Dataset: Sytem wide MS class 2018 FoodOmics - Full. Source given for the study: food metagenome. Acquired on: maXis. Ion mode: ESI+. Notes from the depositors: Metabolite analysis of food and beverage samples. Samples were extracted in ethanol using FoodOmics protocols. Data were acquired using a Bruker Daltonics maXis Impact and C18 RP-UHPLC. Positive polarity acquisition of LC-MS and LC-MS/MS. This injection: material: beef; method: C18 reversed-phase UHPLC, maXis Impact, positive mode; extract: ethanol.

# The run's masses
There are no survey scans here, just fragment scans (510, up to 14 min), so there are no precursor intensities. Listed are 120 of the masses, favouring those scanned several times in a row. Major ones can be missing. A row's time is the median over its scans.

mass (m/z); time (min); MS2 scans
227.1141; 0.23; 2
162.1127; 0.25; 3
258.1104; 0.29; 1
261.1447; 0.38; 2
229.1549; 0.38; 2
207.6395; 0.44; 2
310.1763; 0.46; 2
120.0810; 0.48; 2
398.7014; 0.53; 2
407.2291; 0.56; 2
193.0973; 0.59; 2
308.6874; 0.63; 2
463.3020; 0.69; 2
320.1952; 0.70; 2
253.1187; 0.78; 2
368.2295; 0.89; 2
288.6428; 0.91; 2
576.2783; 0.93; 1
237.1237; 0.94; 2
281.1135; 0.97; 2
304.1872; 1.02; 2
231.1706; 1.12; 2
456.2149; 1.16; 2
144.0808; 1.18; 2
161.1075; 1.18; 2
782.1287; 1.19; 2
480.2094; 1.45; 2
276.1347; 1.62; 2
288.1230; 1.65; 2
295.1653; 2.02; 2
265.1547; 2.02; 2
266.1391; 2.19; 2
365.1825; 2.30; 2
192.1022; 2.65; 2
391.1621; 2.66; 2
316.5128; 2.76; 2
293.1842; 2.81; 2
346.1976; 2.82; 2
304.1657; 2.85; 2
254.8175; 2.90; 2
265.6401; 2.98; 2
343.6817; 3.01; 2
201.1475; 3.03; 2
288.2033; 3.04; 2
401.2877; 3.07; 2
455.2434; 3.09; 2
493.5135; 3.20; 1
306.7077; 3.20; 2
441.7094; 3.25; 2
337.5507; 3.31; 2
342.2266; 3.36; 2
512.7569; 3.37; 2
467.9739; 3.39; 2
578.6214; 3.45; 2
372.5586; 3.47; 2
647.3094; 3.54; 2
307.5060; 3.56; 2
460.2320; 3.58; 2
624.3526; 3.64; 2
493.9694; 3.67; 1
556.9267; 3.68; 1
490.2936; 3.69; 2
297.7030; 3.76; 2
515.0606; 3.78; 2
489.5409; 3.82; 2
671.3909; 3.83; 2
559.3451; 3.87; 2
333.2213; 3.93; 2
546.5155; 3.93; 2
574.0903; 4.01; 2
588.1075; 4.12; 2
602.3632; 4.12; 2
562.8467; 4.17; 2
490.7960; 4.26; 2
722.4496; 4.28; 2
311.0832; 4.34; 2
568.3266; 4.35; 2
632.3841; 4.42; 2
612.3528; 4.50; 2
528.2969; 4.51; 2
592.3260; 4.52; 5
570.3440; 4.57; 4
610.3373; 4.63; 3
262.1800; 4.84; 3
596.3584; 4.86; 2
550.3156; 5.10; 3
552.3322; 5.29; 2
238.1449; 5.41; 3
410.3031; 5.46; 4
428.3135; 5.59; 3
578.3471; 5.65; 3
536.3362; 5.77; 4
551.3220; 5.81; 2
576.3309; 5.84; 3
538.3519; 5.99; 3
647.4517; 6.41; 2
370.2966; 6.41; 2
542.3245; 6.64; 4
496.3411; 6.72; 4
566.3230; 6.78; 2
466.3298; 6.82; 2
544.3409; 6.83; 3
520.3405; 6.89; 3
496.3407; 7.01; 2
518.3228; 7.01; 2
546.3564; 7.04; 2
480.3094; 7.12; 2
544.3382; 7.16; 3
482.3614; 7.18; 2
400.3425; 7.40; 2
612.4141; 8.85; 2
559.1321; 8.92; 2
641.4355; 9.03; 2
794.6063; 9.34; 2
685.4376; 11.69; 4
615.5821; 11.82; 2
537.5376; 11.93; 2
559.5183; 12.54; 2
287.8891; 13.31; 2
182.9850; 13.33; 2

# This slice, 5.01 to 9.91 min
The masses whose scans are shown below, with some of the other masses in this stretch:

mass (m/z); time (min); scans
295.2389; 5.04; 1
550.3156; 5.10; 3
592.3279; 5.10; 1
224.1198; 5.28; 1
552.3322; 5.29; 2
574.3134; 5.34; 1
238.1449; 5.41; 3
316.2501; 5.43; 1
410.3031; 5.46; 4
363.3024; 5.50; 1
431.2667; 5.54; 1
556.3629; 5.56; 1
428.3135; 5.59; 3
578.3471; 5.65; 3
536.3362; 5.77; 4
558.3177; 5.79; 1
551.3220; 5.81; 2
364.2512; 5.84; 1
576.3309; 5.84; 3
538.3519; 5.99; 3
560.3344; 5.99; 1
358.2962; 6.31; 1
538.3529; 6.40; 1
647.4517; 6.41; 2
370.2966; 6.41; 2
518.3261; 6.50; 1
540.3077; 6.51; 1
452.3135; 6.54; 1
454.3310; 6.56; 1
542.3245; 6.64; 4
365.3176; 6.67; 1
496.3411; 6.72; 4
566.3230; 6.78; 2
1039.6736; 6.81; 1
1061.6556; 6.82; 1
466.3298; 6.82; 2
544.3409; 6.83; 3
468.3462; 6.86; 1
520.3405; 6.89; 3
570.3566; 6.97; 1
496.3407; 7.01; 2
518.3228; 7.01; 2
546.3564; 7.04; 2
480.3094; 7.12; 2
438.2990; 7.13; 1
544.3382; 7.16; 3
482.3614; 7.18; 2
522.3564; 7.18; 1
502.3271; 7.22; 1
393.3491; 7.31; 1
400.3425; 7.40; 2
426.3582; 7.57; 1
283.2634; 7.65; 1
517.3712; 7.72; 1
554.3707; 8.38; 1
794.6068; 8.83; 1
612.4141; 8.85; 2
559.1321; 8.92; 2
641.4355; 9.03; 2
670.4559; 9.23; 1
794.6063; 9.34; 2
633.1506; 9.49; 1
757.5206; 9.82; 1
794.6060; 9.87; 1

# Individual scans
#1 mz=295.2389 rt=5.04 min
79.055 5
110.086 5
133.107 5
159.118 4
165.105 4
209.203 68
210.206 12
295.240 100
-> Tentative composition C17H31N2O2+.
Assigned peaks: 79.055 C6H7+; 159.118 C12H15+; 209.203 C13H25N2+ (C4H6O2 lost); 295.240 C17H31N2O2+ precursor

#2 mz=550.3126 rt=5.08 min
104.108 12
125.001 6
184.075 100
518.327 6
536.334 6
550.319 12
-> C26H49NO9P+; most likely C26H48NO9P as [M+H]+. No structure assigned.
Assigned peaks: 104.108 C5H14NO+; 125.001 C2H6O4P+; 184.075 C5H15NO4P+; 550.319 C26H49NO9P+ precursor

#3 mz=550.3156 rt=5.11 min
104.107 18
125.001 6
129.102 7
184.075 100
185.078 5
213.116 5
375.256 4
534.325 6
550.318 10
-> C26H49NO9P+; most likely C26H48NO9P as [M+H]+. No structure assigned. Class: Glycerophospholipids.
Assigned peaks: 104.107 C5H14NO+; 125.001 C2H6O4P+; 184.075 C5H15NO4P+; 375.256 C23H35O4+; 550.318 C26H49NO9P+ precursor

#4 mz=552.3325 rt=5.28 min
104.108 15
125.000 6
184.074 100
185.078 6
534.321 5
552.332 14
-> Tentatively the lipid LPC 18:2;O2 (C26H50NO9P, [M+H]+).
Assigned peaks: 104.108 C5H14NO+; 125.000 C2H6O4P+; 184.074 C5H15NO4P+; 534.321 C26H49NO8P+ (H2O lost); 552.332 C26H51NO9P+ precursor

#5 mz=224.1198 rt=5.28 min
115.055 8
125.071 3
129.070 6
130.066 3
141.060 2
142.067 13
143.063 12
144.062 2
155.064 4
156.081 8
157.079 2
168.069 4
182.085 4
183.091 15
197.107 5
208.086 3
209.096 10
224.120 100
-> Tentative composition C14H14N3+. This spectrum alone may not be enough to confirm it.
Assigned peaks: 115.055 C9H7+; 129.070 C10H9+ (C4H5N3 lost); 130.066 C9H8N+ (C5H6N2 lost); 142.067 C10H8N+ (C4H6N2 lost); 156.081 C11H10N+ (C3H4N2 lost); 168.069 C11H8N2+•; 182.085 C12H10N2+•; 209.096 C13H11N3+•; 224.120 C14H14N3+ precursor

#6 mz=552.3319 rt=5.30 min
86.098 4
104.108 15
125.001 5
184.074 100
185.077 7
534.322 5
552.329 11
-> Tentatively the lipid LPC 18:2;O2 (C26H50NO9P, [M+H]+).
Assigned peaks: 104.108 C5H14NO+; 125.001 C2H6O4P+; 184.074 C5H15NO4P+; 534.322 C26H49NO8P+ (H2O lost); 552.329 C26H51NO9P+ precursor

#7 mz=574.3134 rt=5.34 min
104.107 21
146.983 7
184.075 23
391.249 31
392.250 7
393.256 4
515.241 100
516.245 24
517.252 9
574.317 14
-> Comes out with scan 4, and together they fit one molecule, C26H50NO9P, as [M+H]+ there and [M+Na]+ here. Tentatively the lipid PC 18:1;O (C26H50NO9P, [M+Na]+).
Assigned peaks: 104.107 C5H14NO+; 146.983 C2H5NaO4P+; 515.241 C23H41NaO9P+ (C3H9N lost)

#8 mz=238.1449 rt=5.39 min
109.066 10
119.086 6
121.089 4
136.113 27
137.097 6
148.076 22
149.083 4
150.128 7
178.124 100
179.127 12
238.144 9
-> C13H20NO3+; most likely C13H19NO3 as [M+H]+. No structure assigned.
Assigned peaks: 109.066 C7H9O+; 119.086 C9H11+; 136.113 C9H14N+; 137.097 C9H13O+; 148.076 C9H10NO+ (C4H10O2 lost); 150.128 C10H16N+ (C3H4O3 lost); 178.124 C11H16NO+ (C2H4O2 lost); 238.144 C13H20NO3+ precursor

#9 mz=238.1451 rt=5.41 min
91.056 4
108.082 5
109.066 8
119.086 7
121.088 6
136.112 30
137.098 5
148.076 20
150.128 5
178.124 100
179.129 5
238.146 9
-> C13H20NO3+; most likely C13H19NO3 as [M+H]+. No structure assigned.
Assigned peaks: 108.082 C7H10N+; 119.086 C9H11+; 136.112 C9H14N+; 148.076 C9H10NO+ (C4H10O2 lost); 150.128 C10H16N+ (C3H4O3 lost); 178.124 C11H16NO+ (C2H4O2 lost); 238.146 C13H20NO3+ precursor

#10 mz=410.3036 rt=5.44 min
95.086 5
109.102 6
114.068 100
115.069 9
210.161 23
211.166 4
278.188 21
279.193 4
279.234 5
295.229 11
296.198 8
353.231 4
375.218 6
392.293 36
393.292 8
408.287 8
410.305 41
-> C22H40N3O4+; most likely C22H39N3O4 as [M+H]+. No structure assigned.
Assigned peaks: 95.086 C7H11+; 109.102 C8H13+; 210.161 C11H20N3O+; 278.188 C15H24N3O2+; 279.234 C18H31O2+; 295.229 C18H31O3+; 296.198 C15H26N3O3+; 392.293 C22H38N3O3+ (H2O lost); 410.305 C22H40N3O4+ precursor

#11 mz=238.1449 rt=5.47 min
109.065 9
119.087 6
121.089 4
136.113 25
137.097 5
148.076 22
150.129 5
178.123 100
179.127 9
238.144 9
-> C13H20NO3+; most likely C13H19NO3 as [M+H]+. No structure assigned.
Assigned peaks: 109.065 C7H9O+; 119.087 C9H11+; 136.113 C9H14N+; 137.097 C9H13O+; 148.076 C9H10NO+ (C4H10O2 lost); 150.129 C10H16N+ (C3H4O3 lost); 178.123 C11H16NO+ (C2H4O2 lost); 238.144 C13H20NO3+ precursor

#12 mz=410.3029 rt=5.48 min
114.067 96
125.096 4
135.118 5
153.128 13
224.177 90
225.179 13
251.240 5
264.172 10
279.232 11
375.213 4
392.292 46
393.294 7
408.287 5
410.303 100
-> C22H40N3O4+; most likely C22H39N3O4 as [M+H]+. No structure assigned. A better scan would help confirm this.
Assigned peaks: 114.067 C4H8N3O+; 125.096 C8H13O+; 135.118 C10H15+; 153.128 C10H17O+; 224.177 C12H22N3O+; 264.172 C14H22N3O2+; 392.292 C22H38N3O3+ (H2O lost); 410.303 C22H40N3O4+ precursor

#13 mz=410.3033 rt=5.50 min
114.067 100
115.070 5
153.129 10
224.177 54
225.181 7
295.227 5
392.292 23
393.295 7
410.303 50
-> Tentative composition C22H40N3O4+. A better scan would help confirm this.
Assigned peaks: 114.067 C4H8N3O+; 153.129 C10H17O+; 224.177 C12H22N3O+; 295.227 C18H31O3+; 392.292 C22H38N3O3+ (H2O lost); 410.303 C22H40N3O4+ precursor

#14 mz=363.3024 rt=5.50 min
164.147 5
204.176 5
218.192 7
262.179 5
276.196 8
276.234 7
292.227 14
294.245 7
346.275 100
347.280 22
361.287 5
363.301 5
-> Precursor loses NH3 to 346.275. Candidate ion formulas, none certain: C22H39N2O2+ 0.89. The first would be C22H38N2O2 as [M+H]+. Assuming C22H39N2O2+: fragments: 346.275 C22H36NO2+, 294.245 C18H32NO2+, 292.227 C18H30NO2+, 276.234 C18H30NO+, 276.196 C17H26NO2+, 218.192 C15H24N+, 204.176 C14H22N+. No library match.

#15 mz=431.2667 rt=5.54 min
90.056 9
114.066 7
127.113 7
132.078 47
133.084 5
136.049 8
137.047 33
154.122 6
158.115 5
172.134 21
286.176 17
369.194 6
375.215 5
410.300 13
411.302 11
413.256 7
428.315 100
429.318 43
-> By mass alone: 127.113 C8H15O+, 114.066 C4H8N3O+, 90.056 C3H8NO2+. Formula: undetermined. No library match.

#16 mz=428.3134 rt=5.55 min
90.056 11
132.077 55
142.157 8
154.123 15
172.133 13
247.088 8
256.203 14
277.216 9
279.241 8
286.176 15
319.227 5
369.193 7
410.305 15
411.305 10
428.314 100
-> Precursor loses H2O to 410.305. Candidate ion formulas, none certain: C22H42N3O5+ 0.88. The first would be C22H41N3O5 as [M+H]+. Assuming C22H42N3O5+: fragment formulas: 410.305 C22H40N3O4+, 319.227 C20H31O3+, 286.176 C13H24N3O4+, 277.216 C18H29O2+, 256.203 C13H26N3O2+, 172.133 C9H18NO2+, 154.123 C9H16NO+, 132.077 C4H10N3O2+, 90.056 C3H8NO2+. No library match.

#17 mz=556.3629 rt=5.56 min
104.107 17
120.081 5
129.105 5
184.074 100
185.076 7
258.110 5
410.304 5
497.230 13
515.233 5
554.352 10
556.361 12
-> Tentatively the lipid LPC 18:0;O2 (C26H54NO9P, [M+H]+).
Assigned peaks: 104.107 C5H14NO+; 120.081 C8H10N+; 184.074 C5H15NO4P+; 258.110 C8H21NO6P+; 410.304 C20H45NO5P+; 556.361 C26H55NO9P+ precursor

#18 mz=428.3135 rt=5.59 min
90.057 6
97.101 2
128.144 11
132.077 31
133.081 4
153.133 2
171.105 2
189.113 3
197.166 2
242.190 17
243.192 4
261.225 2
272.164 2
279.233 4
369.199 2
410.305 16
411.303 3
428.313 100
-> Precursor loses H2O to 410.305. Candidate ion formulas, none certain: C22H42N3O5+ 0.64. The first would be C22H41N3O5 as [M+H]+. Assuming C22H42N3O5+: assigned product ions: 410.305 C22H40N3O4+, 279.233 C18H31O2+, 197.166 C11H21N2O+, 189.113 C9H17O4+, 132.077 C4H10N3O2+, 128.144 C8H18N+, 97.101 C7H13+. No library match.

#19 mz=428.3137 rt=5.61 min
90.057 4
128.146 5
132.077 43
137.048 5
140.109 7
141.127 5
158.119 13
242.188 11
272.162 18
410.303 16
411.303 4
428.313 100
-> Precursor loses H2O to 410.303. Candidate ion formulas, none certain: C22H42N3O5+ 0.74. The first would be C22H41N3O5 as [M+H]+. Assuming C22H42N3O5+: assigned ions: 410.303 C22H40N3O4+, 272.162 C12H22N3O4+, 242.188 C12H24N3O2+, 158.119 C8H16NO2+, 141.127 C9H17O+, 140.109 C8H14NO+, 132.077 C4H10N3O2+. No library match.

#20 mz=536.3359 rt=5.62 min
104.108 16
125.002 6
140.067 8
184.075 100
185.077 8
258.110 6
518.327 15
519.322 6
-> C26H51NO8P+; most likely C26H50NO8P as [M+H]+. No structure assigned.
Assigned peaks: 104.108 C5H14NO+; 184.075 C5H15NO4P+; 258.110 C8H21NO6P+; 518.327 C26H49NO7P+ (H2O lost)

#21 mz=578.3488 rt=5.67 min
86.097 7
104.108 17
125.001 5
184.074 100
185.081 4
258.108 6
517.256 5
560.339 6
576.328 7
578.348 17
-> Probably PC 20:2;O, C28H52NO9P, as [M+H]+.
Assigned peaks: 86.097 C5H12N+; 104.108 C5H14NO+; 125.001 C2H6O4P+; 184.074 C5H15NO4P+; 185.081 C9H13O4+; 560.339 C28H51NO8P+ (H2O lost); 578.348 C28H53NO9P+ precursor

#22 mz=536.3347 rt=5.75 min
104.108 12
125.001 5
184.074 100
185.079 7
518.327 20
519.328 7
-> C26H51NO8P+; most likely C26H50NO8P as [M+H]+. No structure assigned.
Assigned peaks: 104.108 C5H14NO+; 125.001 C2H6O4P+; 184.074 C5H15NO4P+; 518.327 C26H49NO7P+ (H2O lost)

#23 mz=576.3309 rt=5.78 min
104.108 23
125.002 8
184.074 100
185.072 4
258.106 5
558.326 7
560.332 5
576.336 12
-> C28H51NO9P+; most likely C28H50NO9P as [M+H]+. No structure assigned.
Assigned peaks: 104.108 C5H14NO+; 184.074 C5H15NO4P+; 576.336 C28H51NO9P+ precursor

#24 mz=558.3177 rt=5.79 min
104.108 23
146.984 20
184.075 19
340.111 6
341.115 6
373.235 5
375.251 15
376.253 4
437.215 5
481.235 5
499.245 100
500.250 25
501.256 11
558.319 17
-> Elutes with scan 20, and together they fit one molecule, C26H50NO8P, as [M+H]+ there and [M+Na]+ here. Lipid PC 18:1 (C26H50NO8P, [M+Na]+); chains and positions are not fixed.
Assigned peaks: 104.108 C5H14NO+; 341.115 C14H23NaO6P+; 375.251 C21H36NaO4+; 499.245 C23H41NaO8P+ (C3H9N lost); 558.319 C26H50NNaO8P+ precursor

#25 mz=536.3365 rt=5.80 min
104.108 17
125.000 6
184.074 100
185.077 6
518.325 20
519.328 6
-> Appears at about the same time as scan 24, and together they fit one molecule, C26H50NO8P, as [M+Na]+ there and [M+H]+ here. That would make the ion C26H51NO8P+.
Assigned peaks: 104.108 C5H14NO+; 125.000 C2H6O4P+; 184.074 C5H15NO4P+; 518.325 C26H49NO7P+ (H2O lost)

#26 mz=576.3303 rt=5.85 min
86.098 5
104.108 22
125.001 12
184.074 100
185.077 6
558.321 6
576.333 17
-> C28H51NO9P+; most likely C28H50NO9P as [M+H]+. No structure assigned.
Assigned peaks: 104.108 C5H14NO+; 125.001 C2H6O4P+; 184.074 C5H15NO4P+; 558.321 C28H49NO8P+ (H2O lost); 576.333 C28H51NO9P+ precursor

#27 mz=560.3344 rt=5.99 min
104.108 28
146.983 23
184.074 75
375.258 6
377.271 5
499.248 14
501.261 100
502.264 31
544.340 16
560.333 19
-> C26H52NNaO8P+; most likely C26H52NO8P as [M+Na]+. No structure assigned.
Assigned peaks: 104.108 C5H14NO+; 146.983 C2H5NaO4P+; 377.271 C23H37O4+; 501.261 C23H43NaO8P+ (C3H9N lost); 560.333 C26H52NNaO8P+ precursor

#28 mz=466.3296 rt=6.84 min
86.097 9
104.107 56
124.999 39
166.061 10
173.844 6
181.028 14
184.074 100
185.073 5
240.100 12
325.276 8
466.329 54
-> Tentatively the lipid LPC O-15:1 (C23H48NO6P, [M+H]+).
Assigned peaks: 86.097 C5H12N+; 104.107 C5H14NO+; 181.028 C5H10O5P+; 184.074 C5H15NO4P+; 240.100 C8H19NO5P+; 325.276 C20H37O3+; 466.329 C23H49NO6P+ precursor

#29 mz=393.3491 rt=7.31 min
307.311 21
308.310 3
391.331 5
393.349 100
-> Tentative composition C24H45N2O2+.
Assigned peaks: 307.311 C20H39N2+ (C4H6O2 lost); 393.349 C24H45N2O2+ precursor

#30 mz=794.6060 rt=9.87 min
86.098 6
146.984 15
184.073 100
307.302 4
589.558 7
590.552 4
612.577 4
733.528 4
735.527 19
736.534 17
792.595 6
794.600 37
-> C46H85NO7P+; most likely C46H84NO7P as [M+H]+. No structure assigned. A better scan would help confirm this.
Assigned peaks: 184.073 C5H15NO4P+; 307.302 C21H39O+; 589.558 C39H73O3+; 590.552 C38H72NO3+; 612.577 C41H74NO2+; 736.534 C42H75NO7P+ (C4H10 lost)

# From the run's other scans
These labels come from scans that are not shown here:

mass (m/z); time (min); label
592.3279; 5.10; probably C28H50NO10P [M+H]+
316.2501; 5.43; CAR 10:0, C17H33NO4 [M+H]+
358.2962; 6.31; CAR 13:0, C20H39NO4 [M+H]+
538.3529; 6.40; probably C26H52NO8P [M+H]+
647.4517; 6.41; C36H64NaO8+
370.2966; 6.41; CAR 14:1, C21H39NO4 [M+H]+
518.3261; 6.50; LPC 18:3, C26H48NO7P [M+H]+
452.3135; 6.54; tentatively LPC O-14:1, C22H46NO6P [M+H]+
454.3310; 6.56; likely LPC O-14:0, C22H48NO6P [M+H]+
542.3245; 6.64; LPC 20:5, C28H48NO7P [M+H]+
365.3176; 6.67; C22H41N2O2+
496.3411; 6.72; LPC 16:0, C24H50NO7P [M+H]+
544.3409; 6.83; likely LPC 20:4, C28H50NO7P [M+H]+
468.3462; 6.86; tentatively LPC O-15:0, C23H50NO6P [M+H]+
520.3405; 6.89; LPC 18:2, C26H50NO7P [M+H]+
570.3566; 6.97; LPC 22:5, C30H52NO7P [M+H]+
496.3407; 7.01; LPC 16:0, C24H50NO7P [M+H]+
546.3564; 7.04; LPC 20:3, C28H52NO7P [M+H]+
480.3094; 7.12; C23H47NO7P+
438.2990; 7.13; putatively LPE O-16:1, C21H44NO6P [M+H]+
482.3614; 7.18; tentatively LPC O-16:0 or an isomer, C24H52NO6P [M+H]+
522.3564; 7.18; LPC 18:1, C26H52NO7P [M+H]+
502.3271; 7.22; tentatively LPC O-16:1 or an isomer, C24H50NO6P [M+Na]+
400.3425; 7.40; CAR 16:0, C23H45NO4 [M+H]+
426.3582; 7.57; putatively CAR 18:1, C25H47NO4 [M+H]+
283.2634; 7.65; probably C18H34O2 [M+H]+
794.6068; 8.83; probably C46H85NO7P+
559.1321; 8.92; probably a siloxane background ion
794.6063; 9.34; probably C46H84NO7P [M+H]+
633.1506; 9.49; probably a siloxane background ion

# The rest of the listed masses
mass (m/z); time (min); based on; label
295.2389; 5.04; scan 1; tentatively C17H31N2O2+
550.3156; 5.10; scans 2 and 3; probably C26H48NO9P [M+H]+
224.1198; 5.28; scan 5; tentatively C14H14N3+
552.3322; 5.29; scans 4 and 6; tentatively LPC 18:2;O2, C26H50NO9P [M+H]+
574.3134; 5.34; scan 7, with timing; probably [M+Na]+ of the molecule that gives 552.3322 (tentatively LPC 18:2;O2)
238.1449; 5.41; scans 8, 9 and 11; probably C13H19NO3 [M+H]+
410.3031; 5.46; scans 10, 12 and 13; probably C22H39N3O4 [M+H]+
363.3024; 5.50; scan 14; no label
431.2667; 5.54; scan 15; no label
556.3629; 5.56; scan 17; tentatively LPC 18:0;O2, C26H54NO9P [M+H]+
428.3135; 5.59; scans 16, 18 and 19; no label
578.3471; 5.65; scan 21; likely PC 20:2;O, C28H52NO9P [M+H]+
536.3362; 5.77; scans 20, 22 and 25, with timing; probably [M+H]+ of the molecule that gives 558.3177 (PC 18:1)
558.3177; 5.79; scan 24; PC 18:1, C26H50NO8P [M+Na]+
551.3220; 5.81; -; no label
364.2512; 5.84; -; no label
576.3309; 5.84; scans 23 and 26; probably C28H50NO9P [M+H]+
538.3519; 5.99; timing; probably [M+H]+ of the molecule that gives 560.3344 (C26H52NO8P)
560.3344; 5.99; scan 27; probably C26H52NO8P [M+Na]+
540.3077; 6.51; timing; probably [M+Na]+ of the molecule that gives 518.3261 (LPC 18:3)
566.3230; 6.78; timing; probably [M+Na]+ of the molecule that gives 544.3409 (likely LPC 20:4)
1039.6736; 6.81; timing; probably [2M+H]+ of the molecule that gives 520.3405 (LPC 18:2)
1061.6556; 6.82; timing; probably [2M+Na]+ of the molecule that gives 520.3405 (LPC 18:2)
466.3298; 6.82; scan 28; tentatively LPC O-15:1, C23H48NO6P [M+H]+
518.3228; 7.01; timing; probably [M+Na]+ of the molecule that gives 496.3407 (LPC 16:0)
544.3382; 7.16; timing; probably [M+Na]+ of the molecule that gives 522.3564 (LPC 18:1)
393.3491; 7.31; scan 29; tentatively C24H45N2O2+
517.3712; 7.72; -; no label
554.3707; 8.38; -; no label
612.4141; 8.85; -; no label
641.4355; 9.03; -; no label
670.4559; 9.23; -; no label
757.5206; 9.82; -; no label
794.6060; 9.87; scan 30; probably C46H84NO7P [M+H]+

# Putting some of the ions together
- At 5.29 min, 2 masses probably come from one molecule, tentatively LPC 18:2;O2 (C26H50NO9P): 552.3322 [M+H]+ and 574.3134 [M+Na]+.
- At 5.79 min, 2 masses probably come from one molecule, PC 18:1 (C26H50NO8P): 558.3177 [M+Na]+ and 536.3362 [M+H]+.
- At 5.99 min, 2 masses probably come from one molecule, C26H52NO8P: 560.3344 [M+Na]+ and 538.3519 [M+H]+.
- At 6.50 min, 2 masses probably come from one molecule, LPC 18:3 (C26H48NO7P): 518.3261 [M+H]+ and 540.3077 [M+Na]+.
- At 6.83 min, 2 masses probably come from one molecule, likely LPC 20:4 (C28H50NO7P): 544.3409 [M+H]+ and 566.3230 [M+Na]+.
- At 6.89 min, 3 masses probably come from one molecule, LPC 18:2 (C26H50NO7P): 520.3405 [M+H]+, 1039.6736 [2M+H]+ and 1061.6556 [2M+Na]+.
- At 7.01 min, 2 masses probably come from one molecule, LPC 16:0 (C24H50NO7P): 496.3407 [M+H]+ and 518.3228 [M+Na]+.
- At 7.18 min, 2 masses probably come from one molecule, LPC 18:1 (C26H52NO7P): 522.3564 [M+H]+ and 544.3382 [M+Na]+.